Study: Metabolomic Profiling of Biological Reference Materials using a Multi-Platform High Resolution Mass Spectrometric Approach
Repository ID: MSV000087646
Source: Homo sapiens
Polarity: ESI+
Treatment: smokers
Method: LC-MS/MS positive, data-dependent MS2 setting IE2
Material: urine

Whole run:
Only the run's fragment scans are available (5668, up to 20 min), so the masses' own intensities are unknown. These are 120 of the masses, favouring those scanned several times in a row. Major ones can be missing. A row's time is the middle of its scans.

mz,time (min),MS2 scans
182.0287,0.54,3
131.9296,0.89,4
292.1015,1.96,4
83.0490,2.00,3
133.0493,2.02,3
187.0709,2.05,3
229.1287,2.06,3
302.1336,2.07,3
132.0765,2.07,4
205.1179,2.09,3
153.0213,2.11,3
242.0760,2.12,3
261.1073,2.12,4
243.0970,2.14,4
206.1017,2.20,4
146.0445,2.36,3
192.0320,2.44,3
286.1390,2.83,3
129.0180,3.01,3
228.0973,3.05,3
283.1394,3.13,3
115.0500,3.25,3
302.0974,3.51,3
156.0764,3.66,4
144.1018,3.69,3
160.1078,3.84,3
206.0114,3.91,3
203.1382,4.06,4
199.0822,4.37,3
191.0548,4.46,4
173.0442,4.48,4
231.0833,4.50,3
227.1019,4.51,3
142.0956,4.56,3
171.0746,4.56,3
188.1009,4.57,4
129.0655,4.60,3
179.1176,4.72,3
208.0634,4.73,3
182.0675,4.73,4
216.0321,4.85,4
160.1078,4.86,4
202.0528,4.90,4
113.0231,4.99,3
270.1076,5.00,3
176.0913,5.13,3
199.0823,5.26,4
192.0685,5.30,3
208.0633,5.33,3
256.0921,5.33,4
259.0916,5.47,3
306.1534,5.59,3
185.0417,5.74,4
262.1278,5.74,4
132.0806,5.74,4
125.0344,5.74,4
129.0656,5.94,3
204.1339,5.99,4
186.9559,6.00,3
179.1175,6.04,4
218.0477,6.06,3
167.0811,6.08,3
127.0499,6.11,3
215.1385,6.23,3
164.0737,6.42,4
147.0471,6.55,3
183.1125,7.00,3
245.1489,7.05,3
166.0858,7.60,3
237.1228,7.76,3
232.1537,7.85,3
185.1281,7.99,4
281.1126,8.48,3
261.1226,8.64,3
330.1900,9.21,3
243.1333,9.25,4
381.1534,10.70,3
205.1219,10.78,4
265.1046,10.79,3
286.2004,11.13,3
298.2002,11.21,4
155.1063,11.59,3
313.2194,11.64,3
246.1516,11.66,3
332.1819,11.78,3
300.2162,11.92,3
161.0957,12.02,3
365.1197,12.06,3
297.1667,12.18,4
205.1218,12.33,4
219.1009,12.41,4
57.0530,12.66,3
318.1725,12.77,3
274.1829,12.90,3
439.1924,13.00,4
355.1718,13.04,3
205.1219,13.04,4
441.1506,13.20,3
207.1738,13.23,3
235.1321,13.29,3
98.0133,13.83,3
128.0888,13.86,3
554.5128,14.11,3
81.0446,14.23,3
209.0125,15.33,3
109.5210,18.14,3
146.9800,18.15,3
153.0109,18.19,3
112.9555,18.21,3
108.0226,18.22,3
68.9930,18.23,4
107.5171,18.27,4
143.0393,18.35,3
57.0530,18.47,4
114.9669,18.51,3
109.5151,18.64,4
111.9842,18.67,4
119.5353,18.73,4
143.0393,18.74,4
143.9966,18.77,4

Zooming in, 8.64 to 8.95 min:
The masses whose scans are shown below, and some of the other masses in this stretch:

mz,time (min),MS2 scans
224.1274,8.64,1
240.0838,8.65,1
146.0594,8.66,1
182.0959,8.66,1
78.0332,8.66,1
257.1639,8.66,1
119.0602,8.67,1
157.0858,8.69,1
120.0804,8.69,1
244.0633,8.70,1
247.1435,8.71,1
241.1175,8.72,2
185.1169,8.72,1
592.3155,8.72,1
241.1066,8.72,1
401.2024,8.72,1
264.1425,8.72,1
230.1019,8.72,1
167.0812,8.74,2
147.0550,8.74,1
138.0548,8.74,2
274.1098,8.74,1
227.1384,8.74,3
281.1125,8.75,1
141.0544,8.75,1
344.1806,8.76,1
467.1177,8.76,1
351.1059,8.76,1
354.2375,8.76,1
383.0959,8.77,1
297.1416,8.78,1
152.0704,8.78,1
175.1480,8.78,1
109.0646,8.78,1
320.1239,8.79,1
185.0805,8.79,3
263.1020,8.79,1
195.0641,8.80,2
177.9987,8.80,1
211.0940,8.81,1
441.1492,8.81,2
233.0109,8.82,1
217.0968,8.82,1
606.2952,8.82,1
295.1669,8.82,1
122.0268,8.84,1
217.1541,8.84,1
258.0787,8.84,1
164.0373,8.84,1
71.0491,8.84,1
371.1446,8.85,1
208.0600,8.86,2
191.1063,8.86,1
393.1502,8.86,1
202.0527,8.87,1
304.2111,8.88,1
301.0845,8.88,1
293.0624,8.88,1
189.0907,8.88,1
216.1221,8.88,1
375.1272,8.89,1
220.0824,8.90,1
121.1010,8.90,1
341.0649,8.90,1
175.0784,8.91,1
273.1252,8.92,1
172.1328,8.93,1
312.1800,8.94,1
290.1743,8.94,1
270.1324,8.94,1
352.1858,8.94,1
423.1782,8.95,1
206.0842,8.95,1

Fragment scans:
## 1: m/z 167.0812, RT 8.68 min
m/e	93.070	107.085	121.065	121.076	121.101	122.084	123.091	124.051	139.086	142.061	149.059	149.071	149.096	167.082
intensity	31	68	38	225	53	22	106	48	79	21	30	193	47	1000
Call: Ion C8H11N2O2+, likely [M+H]+ of C8H10N2O2; structure open.

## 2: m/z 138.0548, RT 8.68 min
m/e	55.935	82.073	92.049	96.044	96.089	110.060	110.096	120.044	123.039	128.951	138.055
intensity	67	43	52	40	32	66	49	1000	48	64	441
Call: Fragment formulas: 120.044 C7H6NO+, 110.060 C6H8NO+, 92.049 C6H6N+. Composition C7H8NO2+; not identified further.

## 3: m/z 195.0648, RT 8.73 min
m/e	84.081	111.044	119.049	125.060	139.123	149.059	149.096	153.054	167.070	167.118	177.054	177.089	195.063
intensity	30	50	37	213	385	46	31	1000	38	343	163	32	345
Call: Precursor loses H2O to 177.054, C2H2O to 153.054. Ion C10H11O4+, likely [M+H]+ of C10H10O4; structure open.

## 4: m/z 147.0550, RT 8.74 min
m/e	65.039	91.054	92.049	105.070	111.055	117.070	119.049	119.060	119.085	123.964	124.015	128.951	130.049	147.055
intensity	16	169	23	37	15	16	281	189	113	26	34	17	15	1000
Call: Precursor loses CO to 119.060. Best ion formula, uncertain: C8H7N2O+. This spectrum alone may not be enough to confirm it.

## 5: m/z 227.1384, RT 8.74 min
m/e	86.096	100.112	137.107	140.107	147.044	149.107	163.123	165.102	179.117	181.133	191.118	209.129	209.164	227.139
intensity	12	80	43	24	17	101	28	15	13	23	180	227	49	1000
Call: Ion C11H19N2O3+, likely [M+H]+ of C11H18N2O3; structure open. Class: Diazines.

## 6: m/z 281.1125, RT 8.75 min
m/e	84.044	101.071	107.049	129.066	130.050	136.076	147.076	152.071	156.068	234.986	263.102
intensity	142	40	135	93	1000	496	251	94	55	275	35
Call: Assigned product ions: 147.076 C5H11N2O3+, 136.076 C8H10NO+, 130.050 C5H8NO3+. Level 3: related to the [M+H]+ ion of Phenylacetylglutamine, N=C(O)CCC(N=C(O)Cc1ccccc1)C(=O)O, with +O (+15.9949 Da). Formula C13H16N2O5, [M+H]+. Treat the relationship as a lead only.

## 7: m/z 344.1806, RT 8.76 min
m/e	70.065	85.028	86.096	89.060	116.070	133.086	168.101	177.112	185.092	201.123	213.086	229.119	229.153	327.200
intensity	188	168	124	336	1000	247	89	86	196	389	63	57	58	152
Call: Ion C15H26N3O6+, likely [M+H]+ of C15H25N3O6; structure open. Class: Carboxylic acids and derivatives.
Ranked candidates for C15H25N3O6 [M+H]+: Asp-Ile-Pro, CCC(C)C(NC(=O)C(N)CC(=O)O)C(=O)N1CCCC1C(=O)O, p=0.18; Asp-Leu-Pro, CC(C)CC(NC(=O)C(N)CC(=O)O)C(=O)N1CCCC1C(=O)O, p=0.06; none of these, p=0.76

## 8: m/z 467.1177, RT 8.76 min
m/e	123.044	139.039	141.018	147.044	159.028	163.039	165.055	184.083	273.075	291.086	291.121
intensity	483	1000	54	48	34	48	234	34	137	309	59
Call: Precursor loses C6H8O6 to 291.086. Fragment formulas: 291.086 C15H15O6+, 273.075 C15H13O5+, 165.055 C9H9O3+, 141.018 C6H5O4+, 139.039 C7H7O3+, 123.044 C7H7O2+. [M+H]+ of C21H22O12; a weak lead is Epicatechin-7-glucuronide, O=C(O)C1OC(Oc2cc(O)c3c(c2)OC(c2ccc(O)c(O)c2)C(O)C3)C(O)C(O)C1O or something close to it. Class: Flavonoids.

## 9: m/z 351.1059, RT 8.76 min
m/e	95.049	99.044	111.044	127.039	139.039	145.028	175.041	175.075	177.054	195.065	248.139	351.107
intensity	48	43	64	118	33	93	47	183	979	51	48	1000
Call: Precursor loses C6H8O6 to 175.075. Fragments: 195.065 C10H11O4+, 177.054 C10H9O3+, 175.075 C11H11O2+, 145.028 C9H5O2+, 127.039 C6H7O3+, 111.044 C6H7O2+. [M+H-H2O]+ of C17H20O9; a weak lead is 3-O-Feruloylquinic acid, COc1cc(C=CC(=O)OC2CC(O)(C(=O)O)CC(O)C2O)ccc1O or something close to it.
Ranked candidates: 3-O-Feruloylquinic acid, COc1cc(C=CC(=O)OC2CC(O)(C(=O)O)CC(O)C2O)ccc1O as [M+H-H2O]+, p=0.45; COc1cc(C=CC(=O)OC2CC(C(=O)O)=CC(O)C2O)ccc1O as [M+H]+, p=0.08; 3-Feruloyl-1,5-quinolactone, COc1cc(C=CC(=O)OC2CC3(O)CC(OC3=O)C2O)ccc1O as [M+H]+, p=0.07; 4-Feruloylquinic acid, COc1cc(C=CC(=O)OC2C(O)CC(O)(C(=O)O)CC2O)ccc1O as [M+H-H2O]+, p=0.05; COc1cc(C=CC(=O)O)ccc1OC(=O)C1=CC(O)C(O)C(O)C1 as [M+H]+, p=0.03; none of these, p=0.32

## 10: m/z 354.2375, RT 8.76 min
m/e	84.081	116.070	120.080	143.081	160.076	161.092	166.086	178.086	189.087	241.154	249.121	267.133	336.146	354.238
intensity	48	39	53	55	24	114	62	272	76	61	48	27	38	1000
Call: Best ion formula, uncertain: C18H32N3O4+.

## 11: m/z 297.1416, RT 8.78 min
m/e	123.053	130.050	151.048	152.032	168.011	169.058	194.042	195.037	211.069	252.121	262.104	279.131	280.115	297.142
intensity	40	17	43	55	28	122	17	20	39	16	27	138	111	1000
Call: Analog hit: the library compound | CCCC(=O)NC(CCC(N)=O)C(=O)O | [M+Na]+ | delta +58.0419 | +C3H6O. Likely C12H22N2O5, observed as [M+Na]+. The scaffold is a hypothesis.

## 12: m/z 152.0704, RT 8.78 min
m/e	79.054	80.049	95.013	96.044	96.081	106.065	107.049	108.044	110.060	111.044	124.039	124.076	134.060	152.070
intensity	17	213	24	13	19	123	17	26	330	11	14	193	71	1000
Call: Composition C8H10NO2+; not identified further.

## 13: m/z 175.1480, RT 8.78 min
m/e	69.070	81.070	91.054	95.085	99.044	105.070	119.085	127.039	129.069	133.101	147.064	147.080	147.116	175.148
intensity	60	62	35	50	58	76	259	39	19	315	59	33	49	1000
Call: Assigned ions: 133.101 C10H13+, 119.085 C9H11+, 105.070 C8H9+, 95.085 C7H11+, 81.070 C6H9+, 69.070 C5H9+. Composition C13H19+; not identified further.
Ranked candidates for C13H20O [M+H-H2O]+: 2,5,5-trimethyl-1,3,6,7-tetrahydronaphthalen-2-ol, CC1(O)CC=C2C(=CCCC2(C)C)C1, p=0.12; CC1=CC2=CC(O)CC(C)(C)C2CC1 (in silico), p=0.03; none of these, p=0.85

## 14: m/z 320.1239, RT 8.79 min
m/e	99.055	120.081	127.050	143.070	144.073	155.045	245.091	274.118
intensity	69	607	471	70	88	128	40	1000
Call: Assigned product ions: 274.118 C14H16N3O3+, 120.081 C8H10N+. Ion C15H18N3O5+, likely [M+H]+ of C15H17N3O5; structure open. Class: Carboxylic acids and derivatives.
Ranked candidates for C15H17N3O5 [M+H]+: CN1CC(=O)N(CC(=O)NC(Cc2ccccc2)C(=O)O)C1=O, p=0.45; none of these, p=0.55

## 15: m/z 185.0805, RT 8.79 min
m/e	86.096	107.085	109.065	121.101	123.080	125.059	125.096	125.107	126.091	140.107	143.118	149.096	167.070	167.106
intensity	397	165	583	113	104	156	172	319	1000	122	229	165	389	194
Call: Precursor loses H2O to 167.070, C2H4O2 to 125.059. Fragments with one fitting formula: 125.096 C8H13O+, 125.059 C7H9O2+, 123.080 C8H11O+, 109.065 C7H9O+, 107.085 C8H11+. No formula scored well. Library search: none.

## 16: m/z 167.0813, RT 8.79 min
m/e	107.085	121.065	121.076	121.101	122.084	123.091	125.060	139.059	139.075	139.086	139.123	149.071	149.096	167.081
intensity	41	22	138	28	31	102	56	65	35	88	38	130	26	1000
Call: Ion C8H11N2O2+, likely [M+H]+ of C8H10N2O2; structure open.

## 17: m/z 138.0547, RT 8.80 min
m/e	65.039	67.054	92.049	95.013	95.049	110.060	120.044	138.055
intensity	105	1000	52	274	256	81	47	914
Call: Fragment formulas: 95.049 C6H7O+, 95.013 C5H3O2+, 67.054 C5H7+. Composition C7H8NO2+; not identified further.

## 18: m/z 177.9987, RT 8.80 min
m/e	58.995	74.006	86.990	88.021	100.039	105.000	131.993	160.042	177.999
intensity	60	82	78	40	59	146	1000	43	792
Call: Peaks explained: 131.993 C4H6NS2+, 105.000 C3H5O2S+, 100.039 C4H6NO2+, 86.990 C3H3OS+, 74.006 C2H4NS+, 58.995 C2H3S+. Composition C5H8NO2S2+; not identified further. Class: Carboxylic acids and derivatives.

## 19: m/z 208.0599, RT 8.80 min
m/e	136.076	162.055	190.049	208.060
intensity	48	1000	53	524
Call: Ion C10H10NO4+, likely [M+H]+ of C10H9NO4; structure open.

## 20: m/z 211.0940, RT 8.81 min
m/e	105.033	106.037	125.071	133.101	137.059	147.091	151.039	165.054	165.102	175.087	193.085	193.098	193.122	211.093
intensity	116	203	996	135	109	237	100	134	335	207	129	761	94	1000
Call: Best ion formula, uncertain: C9H16NaO4+. This spectrum alone may not be enough to confirm it.

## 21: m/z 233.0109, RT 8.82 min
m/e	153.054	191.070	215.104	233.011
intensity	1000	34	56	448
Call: Precursor loses SO3 to 153.054. Ion C8H9O6S+, likely [M+H]+ of C8H8O6S; structure open.

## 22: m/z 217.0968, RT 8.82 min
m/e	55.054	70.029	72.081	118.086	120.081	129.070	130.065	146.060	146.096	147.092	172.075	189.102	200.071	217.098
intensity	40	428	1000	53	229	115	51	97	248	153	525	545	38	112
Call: Precursor loses CO to 189.102, CH3NO to 172.075. Composition C12H13N2O2+; not identified further.

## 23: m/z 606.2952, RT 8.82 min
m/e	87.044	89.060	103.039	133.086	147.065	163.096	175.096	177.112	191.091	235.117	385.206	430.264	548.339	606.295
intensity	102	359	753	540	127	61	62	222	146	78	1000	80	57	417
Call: Fragments with one fitting formula: 147.065 C6H11O4+, 133.086 C6H13O3+, 103.039 C4H7O3+, 89.060 C4H9O2+, 87.044 C4H7O2+. Commonly read as 133.086 (polyethylene glycol unit), 89.060 (polyethylene glycol unit), though other structures fit. Ranked ion formulas (unconfirmed): C24H48NO16+, score 0.73. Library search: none.

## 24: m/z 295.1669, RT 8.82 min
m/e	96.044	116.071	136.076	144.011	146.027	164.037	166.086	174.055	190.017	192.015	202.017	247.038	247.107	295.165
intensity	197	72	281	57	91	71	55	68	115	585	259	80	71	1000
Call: Fragments with one fitting formula: 166.086 C9H12NO2+, 136.076 C8H10NO+, 116.071 C5H10NO2+, 96.044 C5H6NO+. Commonly read as 136.076 (tyrosine immonium), though other structures fit. No formula scored well. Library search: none.

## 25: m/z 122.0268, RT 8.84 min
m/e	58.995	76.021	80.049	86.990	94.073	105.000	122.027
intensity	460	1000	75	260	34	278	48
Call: [M+H]+, C3H7NO2S, NC(CS)C(=O)O, Cysteine [level 2]. Belongs to Carboxylic acids and derivatives.

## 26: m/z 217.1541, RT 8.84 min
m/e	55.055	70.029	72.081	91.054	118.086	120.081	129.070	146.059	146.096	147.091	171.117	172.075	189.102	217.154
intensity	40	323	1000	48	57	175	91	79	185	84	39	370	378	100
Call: Assigned ions: 72.081 C4H10N+, 70.029 C3H4NO+. Ion C10H21N2O3+, likely [M+H]+ of C10H20N2O3; structure open. Class: Carboxylic acids and derivatives.
Ranked candidates for C10H20N2O3 [M+H]+: Valylvaline, CC(C)C(N)C(=O)NC(C(=O)O)C(C)C, p=0.20; 2-(2-aminopentanoylamino)-3-methylbutanoic acid, CCCC(N)C(=O)NC(C(=O)O)C(C)C, p=0.03; 2-[[(2S)-2-amino-3-methylbutanoyl]amino]pentanoic acid, CCCC(NC(=O)C(N)C(C)C)C(=O)O, p=0.03; none of these, p=0.74

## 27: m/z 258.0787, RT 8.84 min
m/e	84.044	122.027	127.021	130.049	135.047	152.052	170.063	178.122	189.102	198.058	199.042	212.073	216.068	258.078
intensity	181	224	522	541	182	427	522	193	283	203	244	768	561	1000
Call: Assigned product ions: 216.068 C9H14NO3S+, 212.073 C10H14NO2S+. Ion C11H16NO4S+, likely [M+H]+ of C11H15NO4S; structure open. Class: Carboxylic acids and derivatives.
Ranked candidates for C11H15NO4S [M+H]+: CC(=O)NC(CSCC1CC=CC1=O)C(=O)O, p=0.13; CC(=O)NC(CSCCc1ccco1)C(=O)O (in silico), p=0.09; CC(=O)NC(CSC1CCC=CC1=O)C(=O)O (in silico), p=0.03; none of these, p=0.75

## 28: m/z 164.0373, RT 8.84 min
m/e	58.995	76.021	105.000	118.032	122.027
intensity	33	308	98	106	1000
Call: Peaks explained: 122.027 C3H8NO2S+, 76.021 C2H6NS+. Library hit: N-acetyl-l-cysteine; C5H9NO3S; [M+H]+; CC(O)=NC(CS)C(=O)O. Compound class: Organic acids and derivatives > Carboxylic acids and derivatives.

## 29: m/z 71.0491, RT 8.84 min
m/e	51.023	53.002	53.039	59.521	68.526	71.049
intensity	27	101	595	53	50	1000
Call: Precursor loses H2O to 53.039. Ion C4H7O+, likely [M+H]+ of C4H6O; structure open.
Ranked candidates for C4H6O [M+H]+: Methyl vinyl ketone, C=CC(C)=O, p=0.15; Methacrolein, C=C(C)C=O, p=0.06; none of these, p=0.79

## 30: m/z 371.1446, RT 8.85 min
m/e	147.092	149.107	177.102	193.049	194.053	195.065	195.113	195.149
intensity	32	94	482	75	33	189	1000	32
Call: Precursor loses C6H8O6 to 195.113. Fragments with one fitting formula: 149.107 C9H13N2+. Ranked ion formulas (unconfirmed): C16H23N2O8+, score 0.63. If right, neutral C16H22N2O8, [M+H]+. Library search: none.

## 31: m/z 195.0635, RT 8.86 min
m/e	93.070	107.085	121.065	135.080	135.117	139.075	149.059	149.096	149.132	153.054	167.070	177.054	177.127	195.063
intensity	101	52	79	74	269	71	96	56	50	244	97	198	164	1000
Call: Precursor loses H2O to 177.054, CH2O2 to 149.059. Fragments with one fitting formula: 153.054 C8H9O3+, 139.075 C8H11O2+, 135.080 C9H11O+, 121.065 C8H9O+, 93.070 C7H9+. No formula scored well. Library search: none.

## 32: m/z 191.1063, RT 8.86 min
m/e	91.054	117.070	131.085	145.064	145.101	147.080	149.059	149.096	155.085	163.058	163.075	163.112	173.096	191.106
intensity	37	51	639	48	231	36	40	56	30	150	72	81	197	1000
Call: Composition C12H15O2+; not identified further.

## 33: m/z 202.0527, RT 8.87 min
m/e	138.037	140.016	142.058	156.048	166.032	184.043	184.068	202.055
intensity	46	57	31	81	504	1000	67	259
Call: Ion C8H12NO3S+, likely [M+H]+ of C8H11NO3S; structure open.

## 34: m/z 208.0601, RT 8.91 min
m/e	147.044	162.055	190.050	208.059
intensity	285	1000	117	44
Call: Precursor loses H2O to 190.050, CH2O2 to 162.055. Fragment formulas: 190.050 C10H8NO3+, 162.055 C9H8NO2+, 147.044 C9H7O2+. Ion C10H10NO4+, likely [M+H]+ of C10H9NO4; structure open.
Ranked candidates for C10H9NO4 [M+H]+: 6,8-dihydroxy-3,4-dihydroisoquinoline-3-carboxylic acid, O=C(O)C1Cc2cc(O)cc(O)c2C=N1, p=0.08; NC1(C(=O)O)c2cccc(c2)C1C(=O)O, p=0.05; 2-methyl-5,6-dioxo-1,3-dihydroindole-2-carboxylic acid, CC1(C(=O)O)CC2=CC(=O)C(=O)C=C2N1, p=0.04; none of these, p=0.83

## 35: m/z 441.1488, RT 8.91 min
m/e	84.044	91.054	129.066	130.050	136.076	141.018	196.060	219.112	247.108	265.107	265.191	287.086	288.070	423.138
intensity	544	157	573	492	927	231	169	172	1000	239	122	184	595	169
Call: Ion C19H25N2O10+, likely [M+H]+ of C19H24N2O10; structure open. Class: Carboxylic acids and derivatives.
Ranked candidates for C19H24N2O10 [M+H]+: NC(=O)CCC(NC(=O)Cc1ccccc1)C(=O)OC1OC(C(=O)O)C(O)C(O)C1O (in silico), p=0.13; none of these, p=0.87

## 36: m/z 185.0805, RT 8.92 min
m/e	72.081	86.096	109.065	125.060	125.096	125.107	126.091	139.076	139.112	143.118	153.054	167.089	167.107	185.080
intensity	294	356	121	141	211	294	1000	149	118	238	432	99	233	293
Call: Precursor loses CH4O to 153.054, CH2O2 to 139.076, C2H4O2 to 125.060. Fragments with one fitting formula: 153.054 C8H9O3+, 139.076 C8H11O2+, 125.096 C8H13O+, 125.060 C7H9O2+, 109.065 C7H9O+. No formula scored well. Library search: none.

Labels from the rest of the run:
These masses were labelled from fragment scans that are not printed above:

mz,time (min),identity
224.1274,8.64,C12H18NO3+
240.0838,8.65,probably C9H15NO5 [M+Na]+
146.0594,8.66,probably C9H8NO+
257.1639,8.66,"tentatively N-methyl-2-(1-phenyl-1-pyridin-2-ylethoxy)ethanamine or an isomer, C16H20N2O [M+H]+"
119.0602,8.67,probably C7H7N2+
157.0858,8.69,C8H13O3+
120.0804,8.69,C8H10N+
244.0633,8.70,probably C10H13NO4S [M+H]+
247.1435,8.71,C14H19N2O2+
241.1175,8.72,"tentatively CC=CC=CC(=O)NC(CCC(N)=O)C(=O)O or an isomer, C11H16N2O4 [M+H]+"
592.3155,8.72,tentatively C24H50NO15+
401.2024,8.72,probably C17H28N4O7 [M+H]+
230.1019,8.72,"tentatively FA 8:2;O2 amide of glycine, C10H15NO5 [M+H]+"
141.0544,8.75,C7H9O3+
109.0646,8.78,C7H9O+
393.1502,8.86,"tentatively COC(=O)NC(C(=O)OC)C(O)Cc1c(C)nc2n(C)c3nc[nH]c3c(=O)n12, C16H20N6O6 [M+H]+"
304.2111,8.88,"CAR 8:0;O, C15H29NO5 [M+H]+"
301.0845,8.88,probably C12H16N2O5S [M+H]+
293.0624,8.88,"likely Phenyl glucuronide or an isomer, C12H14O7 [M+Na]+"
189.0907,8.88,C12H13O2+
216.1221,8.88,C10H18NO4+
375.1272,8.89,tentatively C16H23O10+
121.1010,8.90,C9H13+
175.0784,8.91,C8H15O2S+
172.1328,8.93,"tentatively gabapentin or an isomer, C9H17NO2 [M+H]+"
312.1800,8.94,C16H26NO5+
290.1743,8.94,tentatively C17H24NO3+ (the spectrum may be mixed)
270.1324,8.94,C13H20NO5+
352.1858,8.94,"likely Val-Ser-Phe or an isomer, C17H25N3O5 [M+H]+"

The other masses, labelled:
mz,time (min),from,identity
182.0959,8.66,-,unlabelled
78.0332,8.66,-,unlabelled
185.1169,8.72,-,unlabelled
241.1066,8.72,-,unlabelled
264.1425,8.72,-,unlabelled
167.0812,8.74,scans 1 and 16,probably C8H10N2O2 [M+H]+
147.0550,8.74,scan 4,tentatively C8H7N2O+
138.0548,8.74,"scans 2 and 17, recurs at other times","C7H8NO2+ (perhaps background, or a peak's tail)"
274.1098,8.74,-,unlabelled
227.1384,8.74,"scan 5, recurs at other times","probably C11H18N2O3 [M+H]+ (perhaps background, or a peak's tail)"
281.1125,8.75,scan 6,probably C13H16N2O5 [M+H]+
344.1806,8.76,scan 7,probably C15H25N3O6 [M+H]+
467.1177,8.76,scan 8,"tentatively Epicatechin-7-glucuronide or an isomer, C21H22O12 [M+H]+"
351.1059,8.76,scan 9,"tentatively 3-O-Feruloylquinic acid or an isomer, C17H20O9 [M+H-H2O]+"
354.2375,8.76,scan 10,tentatively C18H32N3O4+
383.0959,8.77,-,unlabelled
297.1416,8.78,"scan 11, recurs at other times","probably C12H22N2O5 [M+Na]+ (perhaps background, or a peak's tail)"
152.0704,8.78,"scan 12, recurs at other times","C8H10NO2+ (perhaps background, or a peak's tail)"
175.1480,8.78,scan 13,C13H19+
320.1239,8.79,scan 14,probably C15H17N3O5 [M+H]+
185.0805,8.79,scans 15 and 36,unlabelled
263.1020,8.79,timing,probably [M+H-H2O]+ of the molecule that gives 281.1125 (C13H16N2O5)
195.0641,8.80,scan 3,probably C10H10O4 [M+H]+
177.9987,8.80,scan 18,C5H8NO2S2+
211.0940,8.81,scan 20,tentatively C9H16NaO4+
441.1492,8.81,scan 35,probably C19H24N2O10 [M+H]+
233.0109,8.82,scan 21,probably C8H8O6S [M+H]+
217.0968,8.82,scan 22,C12H13N2O2+
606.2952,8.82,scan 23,unlabelled
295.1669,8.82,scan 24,unlabelled
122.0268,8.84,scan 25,"putatively Cysteine, C3H7NO2S [M+H]+"
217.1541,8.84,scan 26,probably C10H20N2O3 [M+H]+
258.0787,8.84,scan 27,probably C11H15NO4S [M+H]+
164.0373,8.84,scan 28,"putatively N-acetyl-l-cysteine, C5H9NO3S [M+H]+"
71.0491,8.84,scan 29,probably C4H6O [M+H]+
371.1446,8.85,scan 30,unlabelled
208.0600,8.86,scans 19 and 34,probably C10H9NO4 [M+H]+
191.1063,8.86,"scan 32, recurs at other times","C12H15O2+ (perhaps background, or a peak's tail)"
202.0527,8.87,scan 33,probably C8H11NO3S [M+H]+
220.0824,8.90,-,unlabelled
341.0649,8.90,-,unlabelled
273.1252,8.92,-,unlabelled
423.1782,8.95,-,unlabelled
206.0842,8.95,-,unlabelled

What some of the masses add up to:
- At 8.75 min, 2 masses probably come from one molecule, C13H16N2O5: 281.1125 [M+H]+ and 263.1020 [M+H-H2O]+.